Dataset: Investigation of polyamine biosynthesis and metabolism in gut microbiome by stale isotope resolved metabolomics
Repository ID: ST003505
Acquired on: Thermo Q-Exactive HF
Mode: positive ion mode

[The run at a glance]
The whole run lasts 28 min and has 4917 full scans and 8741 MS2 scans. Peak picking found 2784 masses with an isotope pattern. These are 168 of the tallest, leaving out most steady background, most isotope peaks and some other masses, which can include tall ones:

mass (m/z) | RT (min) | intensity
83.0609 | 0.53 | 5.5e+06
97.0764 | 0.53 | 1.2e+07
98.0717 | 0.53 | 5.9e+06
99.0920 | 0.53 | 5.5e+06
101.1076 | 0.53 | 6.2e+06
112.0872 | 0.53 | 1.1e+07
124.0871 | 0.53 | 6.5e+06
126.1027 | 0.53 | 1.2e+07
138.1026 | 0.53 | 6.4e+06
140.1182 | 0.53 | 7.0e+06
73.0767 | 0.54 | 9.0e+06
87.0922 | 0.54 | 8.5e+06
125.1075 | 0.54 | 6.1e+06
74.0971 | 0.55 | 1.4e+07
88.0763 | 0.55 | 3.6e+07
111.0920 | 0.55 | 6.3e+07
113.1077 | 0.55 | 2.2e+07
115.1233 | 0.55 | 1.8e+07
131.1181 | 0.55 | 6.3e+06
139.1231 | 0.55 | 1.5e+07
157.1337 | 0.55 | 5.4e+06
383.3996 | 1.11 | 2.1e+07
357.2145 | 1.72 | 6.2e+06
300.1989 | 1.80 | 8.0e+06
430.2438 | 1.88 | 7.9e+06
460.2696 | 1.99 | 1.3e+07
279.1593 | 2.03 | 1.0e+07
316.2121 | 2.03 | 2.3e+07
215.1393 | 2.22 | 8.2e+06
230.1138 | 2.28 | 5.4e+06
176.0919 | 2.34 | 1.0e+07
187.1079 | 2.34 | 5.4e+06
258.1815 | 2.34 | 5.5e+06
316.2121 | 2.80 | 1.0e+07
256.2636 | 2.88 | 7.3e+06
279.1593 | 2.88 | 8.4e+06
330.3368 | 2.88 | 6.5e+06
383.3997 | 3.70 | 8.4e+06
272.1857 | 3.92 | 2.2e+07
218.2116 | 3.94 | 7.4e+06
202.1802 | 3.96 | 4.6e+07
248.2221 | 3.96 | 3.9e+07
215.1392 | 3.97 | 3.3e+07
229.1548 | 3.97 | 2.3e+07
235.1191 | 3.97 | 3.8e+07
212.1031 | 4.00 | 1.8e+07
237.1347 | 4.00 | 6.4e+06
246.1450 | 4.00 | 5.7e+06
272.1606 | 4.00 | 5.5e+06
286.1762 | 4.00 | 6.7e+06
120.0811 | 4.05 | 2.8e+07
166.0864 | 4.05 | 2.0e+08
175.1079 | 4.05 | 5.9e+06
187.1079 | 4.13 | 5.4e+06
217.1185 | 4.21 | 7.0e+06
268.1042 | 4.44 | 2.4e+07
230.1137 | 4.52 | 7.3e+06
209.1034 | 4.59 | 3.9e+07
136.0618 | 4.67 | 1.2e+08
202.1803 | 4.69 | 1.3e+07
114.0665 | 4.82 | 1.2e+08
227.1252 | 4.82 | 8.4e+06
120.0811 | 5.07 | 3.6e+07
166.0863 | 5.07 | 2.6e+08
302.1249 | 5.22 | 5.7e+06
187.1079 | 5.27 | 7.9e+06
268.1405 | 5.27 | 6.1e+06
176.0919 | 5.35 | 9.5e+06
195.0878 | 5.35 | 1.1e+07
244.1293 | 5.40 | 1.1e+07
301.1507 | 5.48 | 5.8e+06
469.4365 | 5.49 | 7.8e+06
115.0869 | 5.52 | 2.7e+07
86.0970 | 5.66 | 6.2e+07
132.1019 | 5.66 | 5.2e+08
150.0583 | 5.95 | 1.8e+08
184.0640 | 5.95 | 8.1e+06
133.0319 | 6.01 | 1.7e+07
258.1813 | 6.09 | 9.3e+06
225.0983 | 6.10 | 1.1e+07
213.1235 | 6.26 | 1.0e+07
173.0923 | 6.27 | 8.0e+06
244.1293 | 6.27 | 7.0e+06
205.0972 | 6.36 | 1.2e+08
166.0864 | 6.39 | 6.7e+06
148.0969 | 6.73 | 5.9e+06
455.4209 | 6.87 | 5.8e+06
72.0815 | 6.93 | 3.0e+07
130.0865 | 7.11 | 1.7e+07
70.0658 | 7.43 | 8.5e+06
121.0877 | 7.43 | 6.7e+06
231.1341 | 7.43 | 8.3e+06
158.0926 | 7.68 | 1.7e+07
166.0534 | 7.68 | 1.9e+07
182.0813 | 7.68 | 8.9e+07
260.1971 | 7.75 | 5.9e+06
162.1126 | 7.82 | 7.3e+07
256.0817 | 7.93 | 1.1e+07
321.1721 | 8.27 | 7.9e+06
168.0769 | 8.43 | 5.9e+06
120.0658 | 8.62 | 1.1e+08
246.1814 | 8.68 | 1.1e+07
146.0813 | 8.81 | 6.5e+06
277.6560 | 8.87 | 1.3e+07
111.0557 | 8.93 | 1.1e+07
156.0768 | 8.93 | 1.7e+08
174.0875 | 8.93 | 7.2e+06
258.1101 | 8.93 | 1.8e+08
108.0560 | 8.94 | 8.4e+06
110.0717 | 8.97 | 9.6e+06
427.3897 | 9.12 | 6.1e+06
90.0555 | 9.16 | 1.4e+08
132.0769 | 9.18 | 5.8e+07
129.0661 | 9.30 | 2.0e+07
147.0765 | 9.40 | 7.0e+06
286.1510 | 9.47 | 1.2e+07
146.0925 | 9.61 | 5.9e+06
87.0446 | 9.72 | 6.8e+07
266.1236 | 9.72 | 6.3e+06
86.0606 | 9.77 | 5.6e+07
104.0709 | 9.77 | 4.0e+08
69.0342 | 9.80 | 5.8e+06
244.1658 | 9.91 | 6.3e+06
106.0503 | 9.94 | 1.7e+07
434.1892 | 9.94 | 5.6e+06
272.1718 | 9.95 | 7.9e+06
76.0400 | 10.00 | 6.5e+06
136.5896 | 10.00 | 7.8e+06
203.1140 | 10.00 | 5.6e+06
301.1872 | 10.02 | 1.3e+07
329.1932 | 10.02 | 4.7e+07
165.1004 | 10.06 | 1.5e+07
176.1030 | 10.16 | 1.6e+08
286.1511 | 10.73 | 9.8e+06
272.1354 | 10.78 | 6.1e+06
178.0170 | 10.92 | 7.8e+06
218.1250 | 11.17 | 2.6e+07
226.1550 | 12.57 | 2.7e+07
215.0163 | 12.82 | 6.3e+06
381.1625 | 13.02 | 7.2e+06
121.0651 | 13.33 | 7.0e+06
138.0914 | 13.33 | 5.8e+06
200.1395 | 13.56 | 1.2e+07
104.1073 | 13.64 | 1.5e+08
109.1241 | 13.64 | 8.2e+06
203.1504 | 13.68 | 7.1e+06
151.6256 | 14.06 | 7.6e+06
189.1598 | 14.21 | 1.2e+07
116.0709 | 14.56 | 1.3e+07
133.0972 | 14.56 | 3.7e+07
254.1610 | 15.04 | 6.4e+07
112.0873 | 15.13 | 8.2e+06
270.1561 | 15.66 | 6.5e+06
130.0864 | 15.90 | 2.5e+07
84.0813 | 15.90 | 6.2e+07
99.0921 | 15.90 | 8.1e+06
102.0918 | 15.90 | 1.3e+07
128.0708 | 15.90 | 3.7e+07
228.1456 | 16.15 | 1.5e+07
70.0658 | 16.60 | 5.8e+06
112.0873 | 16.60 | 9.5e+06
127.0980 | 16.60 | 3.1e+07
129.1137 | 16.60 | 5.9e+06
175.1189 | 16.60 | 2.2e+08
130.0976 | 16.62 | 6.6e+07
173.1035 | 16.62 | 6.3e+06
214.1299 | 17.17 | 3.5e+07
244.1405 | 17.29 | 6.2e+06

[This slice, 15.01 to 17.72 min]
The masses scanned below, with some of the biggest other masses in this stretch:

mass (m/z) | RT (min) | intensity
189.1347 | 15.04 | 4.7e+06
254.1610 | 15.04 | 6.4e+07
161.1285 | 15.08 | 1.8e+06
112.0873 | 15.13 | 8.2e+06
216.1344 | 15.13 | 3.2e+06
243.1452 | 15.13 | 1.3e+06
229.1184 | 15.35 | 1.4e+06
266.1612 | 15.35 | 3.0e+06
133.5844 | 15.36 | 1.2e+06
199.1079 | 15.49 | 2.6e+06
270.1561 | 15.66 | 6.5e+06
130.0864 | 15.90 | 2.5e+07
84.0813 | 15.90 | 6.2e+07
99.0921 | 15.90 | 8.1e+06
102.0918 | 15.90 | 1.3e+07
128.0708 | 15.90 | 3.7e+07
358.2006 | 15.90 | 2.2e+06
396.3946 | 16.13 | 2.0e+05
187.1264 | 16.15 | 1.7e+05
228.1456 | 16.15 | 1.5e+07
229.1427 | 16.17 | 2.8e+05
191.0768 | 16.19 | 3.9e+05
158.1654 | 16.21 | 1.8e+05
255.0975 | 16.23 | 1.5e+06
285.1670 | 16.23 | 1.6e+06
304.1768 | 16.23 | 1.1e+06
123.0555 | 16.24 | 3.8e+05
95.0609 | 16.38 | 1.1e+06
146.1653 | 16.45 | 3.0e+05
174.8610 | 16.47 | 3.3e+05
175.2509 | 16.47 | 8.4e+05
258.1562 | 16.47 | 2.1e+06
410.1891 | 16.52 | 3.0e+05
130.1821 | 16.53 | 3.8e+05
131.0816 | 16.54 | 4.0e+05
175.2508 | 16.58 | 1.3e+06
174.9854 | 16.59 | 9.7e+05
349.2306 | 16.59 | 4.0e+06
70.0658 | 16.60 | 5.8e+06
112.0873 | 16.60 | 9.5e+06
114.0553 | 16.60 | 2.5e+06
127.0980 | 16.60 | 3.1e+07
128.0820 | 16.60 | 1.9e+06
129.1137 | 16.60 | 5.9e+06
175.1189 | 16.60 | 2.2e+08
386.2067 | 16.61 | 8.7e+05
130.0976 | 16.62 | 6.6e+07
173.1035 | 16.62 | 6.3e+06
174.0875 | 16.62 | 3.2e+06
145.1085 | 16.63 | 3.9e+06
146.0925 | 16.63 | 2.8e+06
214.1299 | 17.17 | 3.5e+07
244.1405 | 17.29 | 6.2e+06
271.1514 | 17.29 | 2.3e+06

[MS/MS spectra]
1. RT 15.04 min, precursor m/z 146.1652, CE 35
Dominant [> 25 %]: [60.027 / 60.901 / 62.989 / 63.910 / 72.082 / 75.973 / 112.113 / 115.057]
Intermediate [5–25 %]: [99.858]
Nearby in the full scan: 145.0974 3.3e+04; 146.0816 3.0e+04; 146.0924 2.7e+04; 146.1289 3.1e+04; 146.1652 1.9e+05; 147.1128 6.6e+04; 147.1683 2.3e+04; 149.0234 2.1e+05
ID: [M+H]+ of C7H19N3; best candidate, uncertain: spermidine, NCCCCNCCCN. Much of the strong signal is not assigned to this ion.

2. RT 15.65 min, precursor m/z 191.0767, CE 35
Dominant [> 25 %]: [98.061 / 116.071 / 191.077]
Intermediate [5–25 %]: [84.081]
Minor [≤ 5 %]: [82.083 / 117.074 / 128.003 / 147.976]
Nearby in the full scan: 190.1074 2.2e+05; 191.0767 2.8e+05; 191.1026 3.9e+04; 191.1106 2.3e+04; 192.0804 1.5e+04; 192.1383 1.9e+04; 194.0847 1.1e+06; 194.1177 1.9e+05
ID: Formula: undetermined. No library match.

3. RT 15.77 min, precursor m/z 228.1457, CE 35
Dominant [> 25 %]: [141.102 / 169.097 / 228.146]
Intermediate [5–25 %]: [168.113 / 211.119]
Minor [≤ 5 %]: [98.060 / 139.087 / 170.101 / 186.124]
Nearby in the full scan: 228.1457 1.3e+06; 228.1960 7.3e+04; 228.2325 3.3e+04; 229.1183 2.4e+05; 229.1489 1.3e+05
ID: Likely formula C9H17N5O2 ([M+H]+, ion C9H18N5O2+). Confidence 0.99. Likely class: Carboxylic acids and derivatives.
Annotated peaks: 98.060 = C5H8NO+ | 139.087 = C7H11N2O+ (loss of C2H7N3O) | 141.102 = C7H13N2O+ (loss of C2H5N3O) | 168.113 = C8H14N3O+ (loss of CH4N2O) | 169.097 = C8H13N2O2+ (loss of CH5N3) | 211.119 = C9H15N4O2+ (loss of NH3) | 228.146 = precursor
Candidates for C9H17N5O2 [M+H]+, with the chance of each: 0.15 CC1NC(=O)C(CCCNC(=N)N)NC1=O (in silico) | 0.03 CCN1C(=O)NC(=O)C1CCCN=C(N)N | 0.82 not listed

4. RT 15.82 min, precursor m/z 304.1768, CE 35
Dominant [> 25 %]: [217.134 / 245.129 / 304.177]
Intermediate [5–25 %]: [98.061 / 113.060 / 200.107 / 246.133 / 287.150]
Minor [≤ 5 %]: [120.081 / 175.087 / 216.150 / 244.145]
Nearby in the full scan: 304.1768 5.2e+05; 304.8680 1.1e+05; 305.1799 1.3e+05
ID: Likely N=C(N)NCCCC1NC(=O)C(Cc2ccccc2)NC1=O or a close isomer (C15H21N5O2, [M+H]+). Confidence 0.75. Likely class: Carboxylic acids and derivatives.
Annotated peaks: 98.061 = C5H8NO+ | 113.060 = C6H9O2+ | 120.081 = C8H10N+ | 175.087 = C10H11N2O+ | 217.134 = C13H17N2O+ (loss of C2H5N3O) | 245.129 = C14H17N2O2+ (loss of CH5N3) | 304.177 = precursor

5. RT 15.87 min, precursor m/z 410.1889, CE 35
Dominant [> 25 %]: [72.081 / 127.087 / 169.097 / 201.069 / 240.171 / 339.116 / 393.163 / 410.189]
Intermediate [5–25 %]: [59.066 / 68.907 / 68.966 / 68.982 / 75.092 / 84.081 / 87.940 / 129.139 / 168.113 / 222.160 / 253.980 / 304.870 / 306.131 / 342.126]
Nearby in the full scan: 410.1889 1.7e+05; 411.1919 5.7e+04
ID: Ion formula probably C15H32N5O4S2+. Confidence 0.57.
Annotated peaks: 72.081 = C4H10N+ | 75.092 = C3H11N2+ | 84.081 = C5H10N+ | 127.087 = C6H11N2O+ | 129.139 = C7H17N2+ | 168.113 = C8H14N3O+ | 169.097 = C8H13N2O2+ | 201.069 = C8H13N2O2S+ | 222.160 = C12H20N3O+ | 240.171 = C12H22N3O2+ | 306.131 = C12H24N3O2S2+ | 393.163 = C15H29N4O4S2+ (loss of NH3) | 410.189 = precursor
Candidates for C15H31N5O4S2 [M+H]+, with the chance of each: 0.19 CC(=O)NC(CSSCC(N)C(=O)O)C(=O)NCCCNCCCCN (in silico) | 0.81 not listed

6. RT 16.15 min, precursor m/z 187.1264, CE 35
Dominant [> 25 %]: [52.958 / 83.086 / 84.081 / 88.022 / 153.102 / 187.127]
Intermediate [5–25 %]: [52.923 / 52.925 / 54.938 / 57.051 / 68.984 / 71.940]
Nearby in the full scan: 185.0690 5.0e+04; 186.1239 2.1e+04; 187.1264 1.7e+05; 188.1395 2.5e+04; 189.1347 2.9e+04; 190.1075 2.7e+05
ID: Small ions: 84.081 C5H10N+, 83.086 C6H11+. Often a marker: 84.081 (lysine or pipecolate immonium); isomers are possible. Tentative formulas, best first: C9H19N2S+, score 0.33. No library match.

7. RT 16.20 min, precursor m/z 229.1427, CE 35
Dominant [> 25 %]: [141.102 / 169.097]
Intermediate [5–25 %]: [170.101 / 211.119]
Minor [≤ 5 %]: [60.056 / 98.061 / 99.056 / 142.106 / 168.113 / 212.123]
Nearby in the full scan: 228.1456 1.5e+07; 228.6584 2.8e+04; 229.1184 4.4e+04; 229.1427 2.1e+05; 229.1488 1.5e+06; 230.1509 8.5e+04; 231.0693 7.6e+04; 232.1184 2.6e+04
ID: Small ions: 169.097 C8H13N2O2+. Formula: undetermined. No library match. The spectrum may be mixed.

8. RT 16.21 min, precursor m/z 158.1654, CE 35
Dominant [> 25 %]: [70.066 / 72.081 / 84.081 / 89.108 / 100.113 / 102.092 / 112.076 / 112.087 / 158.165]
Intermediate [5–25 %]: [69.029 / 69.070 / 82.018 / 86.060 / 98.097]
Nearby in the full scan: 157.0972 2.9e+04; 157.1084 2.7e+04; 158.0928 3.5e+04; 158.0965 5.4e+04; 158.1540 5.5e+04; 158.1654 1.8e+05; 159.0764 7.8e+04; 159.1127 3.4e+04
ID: Likely formula C8H19N3 ([M+H]+, ion C8H20N3+). Confidence 0.90. Likely class: Organonitrogen compounds. The spectrum may be mixed.
Annotated peaks: 69.070 = C5H9+ (loss of C3H11N3) | 70.066 = C4H8N+ (loss of C4H12N2) | 72.081 = C4H10N+ (loss of C4H10N2) | 84.081 = C5H10N+ (loss of C3H10N2) | 89.108 = C4H13N2+ (loss of C4H7N) | 98.097 = C6H12N+ (loss of C2H8N2) | 100.113 = C6H14N+ (loss of C2H6N2) | 158.165 = precursor
Candidates for C8H19N3 [M+H]+, with the chance of each: 0.15 NCC=CCNCCCCN (in silico) | 0.03 CNCCCNCC=CCN (in silico) | 0.82 not listed

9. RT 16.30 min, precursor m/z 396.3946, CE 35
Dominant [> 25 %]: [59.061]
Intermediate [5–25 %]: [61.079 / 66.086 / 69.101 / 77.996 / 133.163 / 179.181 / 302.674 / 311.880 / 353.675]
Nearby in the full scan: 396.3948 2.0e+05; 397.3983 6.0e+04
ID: Ion formula probably C24H50N3O+. Another ion of the same compound would help confirm this. Confidence 0.53.
Annotated peaks: 59.061 = C2H7N2+ | 179.181 = C13H23+

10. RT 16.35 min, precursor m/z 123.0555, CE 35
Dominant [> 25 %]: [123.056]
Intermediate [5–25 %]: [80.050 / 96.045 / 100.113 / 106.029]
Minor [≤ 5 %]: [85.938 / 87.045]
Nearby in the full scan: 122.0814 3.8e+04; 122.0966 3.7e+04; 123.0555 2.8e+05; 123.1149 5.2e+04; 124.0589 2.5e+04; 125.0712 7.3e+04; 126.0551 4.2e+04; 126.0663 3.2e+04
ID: Composition C6H7N2O+; not identified further. Confidence 1.00. Likely class: Pyridines and derivatives.
Annotated peaks: 80.050 = C5H6N+ (loss of HNCO) | 96.045 = C5H6NO+ (loss of HCN) | 106.029 = C6H4NO+ (loss of NH3) | 123.056 = precursor

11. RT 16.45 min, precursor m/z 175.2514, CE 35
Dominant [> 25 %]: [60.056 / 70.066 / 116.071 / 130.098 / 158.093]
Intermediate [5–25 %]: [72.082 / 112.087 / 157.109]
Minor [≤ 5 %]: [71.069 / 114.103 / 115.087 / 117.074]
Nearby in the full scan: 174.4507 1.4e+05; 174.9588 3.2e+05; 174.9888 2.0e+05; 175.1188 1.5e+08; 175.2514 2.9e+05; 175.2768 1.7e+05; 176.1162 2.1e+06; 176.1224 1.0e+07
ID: Formula: undetermined. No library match. The spectrum may be mixed.

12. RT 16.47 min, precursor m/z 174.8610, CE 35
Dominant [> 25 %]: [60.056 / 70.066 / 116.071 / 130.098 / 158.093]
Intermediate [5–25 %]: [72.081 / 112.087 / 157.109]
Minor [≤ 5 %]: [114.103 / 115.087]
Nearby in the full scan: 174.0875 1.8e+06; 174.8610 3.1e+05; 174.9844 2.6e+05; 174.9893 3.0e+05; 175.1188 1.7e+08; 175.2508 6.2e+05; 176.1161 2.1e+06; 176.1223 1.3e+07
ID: Formula: undetermined. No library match. The spectrum may be mixed.

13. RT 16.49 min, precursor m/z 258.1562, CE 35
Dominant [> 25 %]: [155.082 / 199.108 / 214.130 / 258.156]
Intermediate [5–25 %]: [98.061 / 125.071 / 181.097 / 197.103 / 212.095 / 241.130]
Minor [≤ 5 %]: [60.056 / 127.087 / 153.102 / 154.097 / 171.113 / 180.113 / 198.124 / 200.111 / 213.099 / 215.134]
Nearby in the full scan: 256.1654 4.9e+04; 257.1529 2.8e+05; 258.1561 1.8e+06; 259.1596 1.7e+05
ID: Likely formula C10H19N5O3 ([M+H]+, ion C10H20N5O3+). Confidence 0.97.
Annotated peaks: 98.061 = C5H8NO+ | 125.071 = C6H9N2O+ | 153.102 = C8H13N2O+ | 155.082 = C7H11N2O2+ | 180.113 = C9H14N3O+ (loss of CH6N2O2) | 181.097 = C9H13N2O2+ (loss of CH7N3O) | 197.103 = C8H13N4O2+ (loss of C2H7NO) | 199.108 = C9H15N2O3+ (loss of CH5N3) | 214.130 = C8H16N5O2+ (loss of C2H4O) | 241.130 = C10H17N4O3+ (loss of NH3) | 258.156 = precursor
Candidates for C10H19N5O3 [M+H]+, with the chance of each: 0.13 CC(O)C1NC(=O)C(CCCNC(=N)N)NC1=O (in silico) | 0.87 not listed

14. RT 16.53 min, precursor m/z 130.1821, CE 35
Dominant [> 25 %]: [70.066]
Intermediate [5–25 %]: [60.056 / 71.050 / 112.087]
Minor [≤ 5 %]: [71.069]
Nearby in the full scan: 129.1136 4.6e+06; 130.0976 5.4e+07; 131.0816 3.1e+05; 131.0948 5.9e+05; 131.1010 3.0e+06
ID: Formula: undetermined. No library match. The spectrum may be mixed.

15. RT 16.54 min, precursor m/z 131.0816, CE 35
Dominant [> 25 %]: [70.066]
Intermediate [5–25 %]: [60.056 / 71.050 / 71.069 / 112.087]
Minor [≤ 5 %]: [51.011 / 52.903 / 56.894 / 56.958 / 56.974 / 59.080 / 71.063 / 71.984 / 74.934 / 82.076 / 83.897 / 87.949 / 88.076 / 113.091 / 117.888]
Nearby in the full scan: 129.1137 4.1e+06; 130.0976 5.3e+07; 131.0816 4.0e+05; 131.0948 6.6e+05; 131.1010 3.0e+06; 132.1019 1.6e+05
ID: Composition C5H11N2O2+; not identified further. A better scan would help confirm this. Confidence 0.95. The spectrum may be mixed.
Annotated peaks: 70.066 = C4H8N+ (loss of CH3NO2) | 71.050 = C4H7O+ (loss of CH4N2O)

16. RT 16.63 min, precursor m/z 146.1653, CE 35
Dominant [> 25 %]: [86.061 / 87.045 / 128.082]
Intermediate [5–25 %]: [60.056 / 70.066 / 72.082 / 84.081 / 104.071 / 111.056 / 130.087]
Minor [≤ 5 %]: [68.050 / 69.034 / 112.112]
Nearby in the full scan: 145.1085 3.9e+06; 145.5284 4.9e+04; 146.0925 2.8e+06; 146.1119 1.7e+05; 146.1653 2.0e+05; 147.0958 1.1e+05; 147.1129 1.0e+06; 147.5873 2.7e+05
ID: Composition C7H20N3+; not identified further. Much of the strong signal is not assigned to this ion. The spectrum may be mixed.

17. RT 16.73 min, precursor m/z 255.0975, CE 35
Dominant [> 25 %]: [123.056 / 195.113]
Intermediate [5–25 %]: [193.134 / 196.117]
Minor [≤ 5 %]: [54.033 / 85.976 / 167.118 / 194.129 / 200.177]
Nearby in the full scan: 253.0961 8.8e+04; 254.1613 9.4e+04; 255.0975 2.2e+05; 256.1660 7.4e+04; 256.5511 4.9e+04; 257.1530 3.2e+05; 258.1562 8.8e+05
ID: [M]+ of C11H15N2O5, probably Nicotinamide riboside, NC(=O)c1ccc[n+](C2OC(CO)C(O)C2O)c1. Confidence 0.80. Likely class: Organooxygen compounds.
Annotated peaks: 54.033 = C3H4N+ | 123.056 = C6H7N2O+ | 167.118 = C9H15N2O+ (loss of C2O4)
Candidates for C11H15N2O5 [M]+, with the chance of each: 0.80 Nicotinamide riboside, NC(=O)c1ccc[n+](C2OC(CO)C(O)C2O)c1 | 0.20 not listed

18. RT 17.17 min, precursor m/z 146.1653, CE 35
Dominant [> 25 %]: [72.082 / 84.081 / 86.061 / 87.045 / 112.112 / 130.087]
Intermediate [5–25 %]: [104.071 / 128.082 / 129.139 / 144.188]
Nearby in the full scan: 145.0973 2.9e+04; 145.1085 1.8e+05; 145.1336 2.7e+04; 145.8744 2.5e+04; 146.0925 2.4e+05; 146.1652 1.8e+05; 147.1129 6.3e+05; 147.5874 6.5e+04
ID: Composition C7H20N3+; not identified further. Much of the strong signal is not assigned to this ion. The spectrum may be mixed.

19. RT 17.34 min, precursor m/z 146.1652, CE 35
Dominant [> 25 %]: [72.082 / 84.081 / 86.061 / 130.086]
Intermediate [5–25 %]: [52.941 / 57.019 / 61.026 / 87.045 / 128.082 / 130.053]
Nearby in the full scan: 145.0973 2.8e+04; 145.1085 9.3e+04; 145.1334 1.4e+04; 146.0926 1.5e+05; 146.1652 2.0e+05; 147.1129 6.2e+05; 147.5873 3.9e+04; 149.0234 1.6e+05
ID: Composition C7H20N3+; not identified further. Much of the strong signal is not assigned to this ion.

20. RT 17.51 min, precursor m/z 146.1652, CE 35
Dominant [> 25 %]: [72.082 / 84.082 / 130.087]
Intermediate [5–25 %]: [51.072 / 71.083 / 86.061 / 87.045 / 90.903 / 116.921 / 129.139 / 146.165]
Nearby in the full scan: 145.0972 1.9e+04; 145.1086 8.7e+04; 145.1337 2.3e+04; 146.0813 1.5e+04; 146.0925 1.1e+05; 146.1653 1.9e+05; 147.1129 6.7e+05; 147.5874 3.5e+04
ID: [M+H]+ of C7H19N3; best candidate, uncertain: spermidine, NCCCCNCCCN. Much of the strong signal is not assigned to this ion.

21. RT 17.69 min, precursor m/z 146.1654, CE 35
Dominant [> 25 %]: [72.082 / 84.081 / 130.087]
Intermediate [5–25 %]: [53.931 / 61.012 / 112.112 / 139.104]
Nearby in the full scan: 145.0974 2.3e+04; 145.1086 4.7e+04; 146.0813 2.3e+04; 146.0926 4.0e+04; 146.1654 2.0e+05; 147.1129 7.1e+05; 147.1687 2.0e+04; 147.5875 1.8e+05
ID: [M+H]+ of C7H19N3; best candidate, uncertain: spermidine, NCCCCNCCCN. Much of the strong signal is not assigned to this ion.

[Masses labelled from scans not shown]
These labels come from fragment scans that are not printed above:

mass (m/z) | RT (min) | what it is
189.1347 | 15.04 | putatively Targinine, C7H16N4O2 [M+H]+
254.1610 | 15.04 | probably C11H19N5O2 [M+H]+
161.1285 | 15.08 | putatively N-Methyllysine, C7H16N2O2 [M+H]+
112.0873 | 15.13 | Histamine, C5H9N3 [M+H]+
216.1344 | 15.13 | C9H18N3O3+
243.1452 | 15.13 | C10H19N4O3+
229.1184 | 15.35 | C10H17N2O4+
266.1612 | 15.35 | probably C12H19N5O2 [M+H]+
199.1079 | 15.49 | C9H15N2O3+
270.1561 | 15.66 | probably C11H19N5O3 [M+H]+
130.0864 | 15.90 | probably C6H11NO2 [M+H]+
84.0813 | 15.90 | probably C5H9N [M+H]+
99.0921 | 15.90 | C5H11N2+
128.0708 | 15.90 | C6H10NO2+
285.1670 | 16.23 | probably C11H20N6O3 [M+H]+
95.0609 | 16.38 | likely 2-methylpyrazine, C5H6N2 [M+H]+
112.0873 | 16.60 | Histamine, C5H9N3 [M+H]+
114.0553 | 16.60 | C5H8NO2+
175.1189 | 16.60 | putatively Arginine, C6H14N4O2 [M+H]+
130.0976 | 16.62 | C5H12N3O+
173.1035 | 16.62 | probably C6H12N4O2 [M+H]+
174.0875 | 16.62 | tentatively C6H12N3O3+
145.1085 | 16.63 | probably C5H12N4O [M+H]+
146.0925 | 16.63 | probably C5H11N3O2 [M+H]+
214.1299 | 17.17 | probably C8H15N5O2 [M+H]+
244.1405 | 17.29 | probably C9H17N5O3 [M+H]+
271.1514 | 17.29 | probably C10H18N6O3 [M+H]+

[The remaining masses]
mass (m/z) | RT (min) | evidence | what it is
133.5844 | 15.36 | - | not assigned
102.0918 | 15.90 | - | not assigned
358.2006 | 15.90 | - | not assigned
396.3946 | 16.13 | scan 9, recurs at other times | tentatively C24H50N3O+ (perhaps background, or a peak's tail)
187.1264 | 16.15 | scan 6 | not assigned
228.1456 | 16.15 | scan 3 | probably C9H17N5O2 [M+H]+
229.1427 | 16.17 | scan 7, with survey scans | probably an isotope peak of 228.1456
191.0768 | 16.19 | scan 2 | not assigned
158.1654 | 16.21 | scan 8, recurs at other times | probably C8H19N3 [M+H]+ (the spectrum may be mixed) (perhaps background, or a peak's tail)
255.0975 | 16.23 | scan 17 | likely Nicotinamide riboside, C11H15N2O5 [M]+
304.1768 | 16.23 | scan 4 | likely N=C(N)NCCCC1NC(=O)C(Cc2ccccc2)NC1=O or an isomer, C15H21N5O2 [M+H]+
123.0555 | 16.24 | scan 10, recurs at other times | C6H7N2O+ (perhaps background, or a peak's tail)
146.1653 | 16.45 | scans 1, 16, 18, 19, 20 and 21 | tentatively spermidine, C7H19N3 [M+H]+ (the spectrum may be mixed)
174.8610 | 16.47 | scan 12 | not assigned
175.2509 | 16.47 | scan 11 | not assigned
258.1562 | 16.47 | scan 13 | probably C10H19N5O3 [M+H]+
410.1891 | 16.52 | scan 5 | tentatively C15H32N5O4S2+
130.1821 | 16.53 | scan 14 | not assigned
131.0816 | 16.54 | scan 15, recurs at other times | probably C5H11N2O2+ (the spectrum may be mixed) (perhaps background, or a peak's tail)
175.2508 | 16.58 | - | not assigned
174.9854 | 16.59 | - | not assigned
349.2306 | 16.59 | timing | probably [2M+H]+ of the molecule that gives 175.1189 (putatively Arginine)
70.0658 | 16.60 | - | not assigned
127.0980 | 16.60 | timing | probably [M+H-H2O]+ of the molecule that gives 145.1085 (C5H12N4O)
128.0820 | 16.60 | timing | probably [M+H-NH3]+ of the molecule that gives 145.1085 (C5H12N4O)
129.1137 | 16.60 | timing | probably [M+NH4]+ of the molecule that gives 112.0873 (Histamine)
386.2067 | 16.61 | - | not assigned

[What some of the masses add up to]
- At 16.60 min, 2 masses probably come from one molecule, putatively Arginine (C6H14N4O2): 175.1189 [M+H]+ and 349.2306 [2M+H]+.
- At 16.60 min, 2 masses probably come from one molecule, Histamine (C5H9N3): 112.0873 [M+H]+ and 129.1137 [M+NH4]+.
- At 16.63 min, 3 masses probably come from one molecule, C5H12N4O: 145.1085 [M+H]+, 127.0980 [M+H-H2O]+ and 128.0820 [M+H-NH3]+.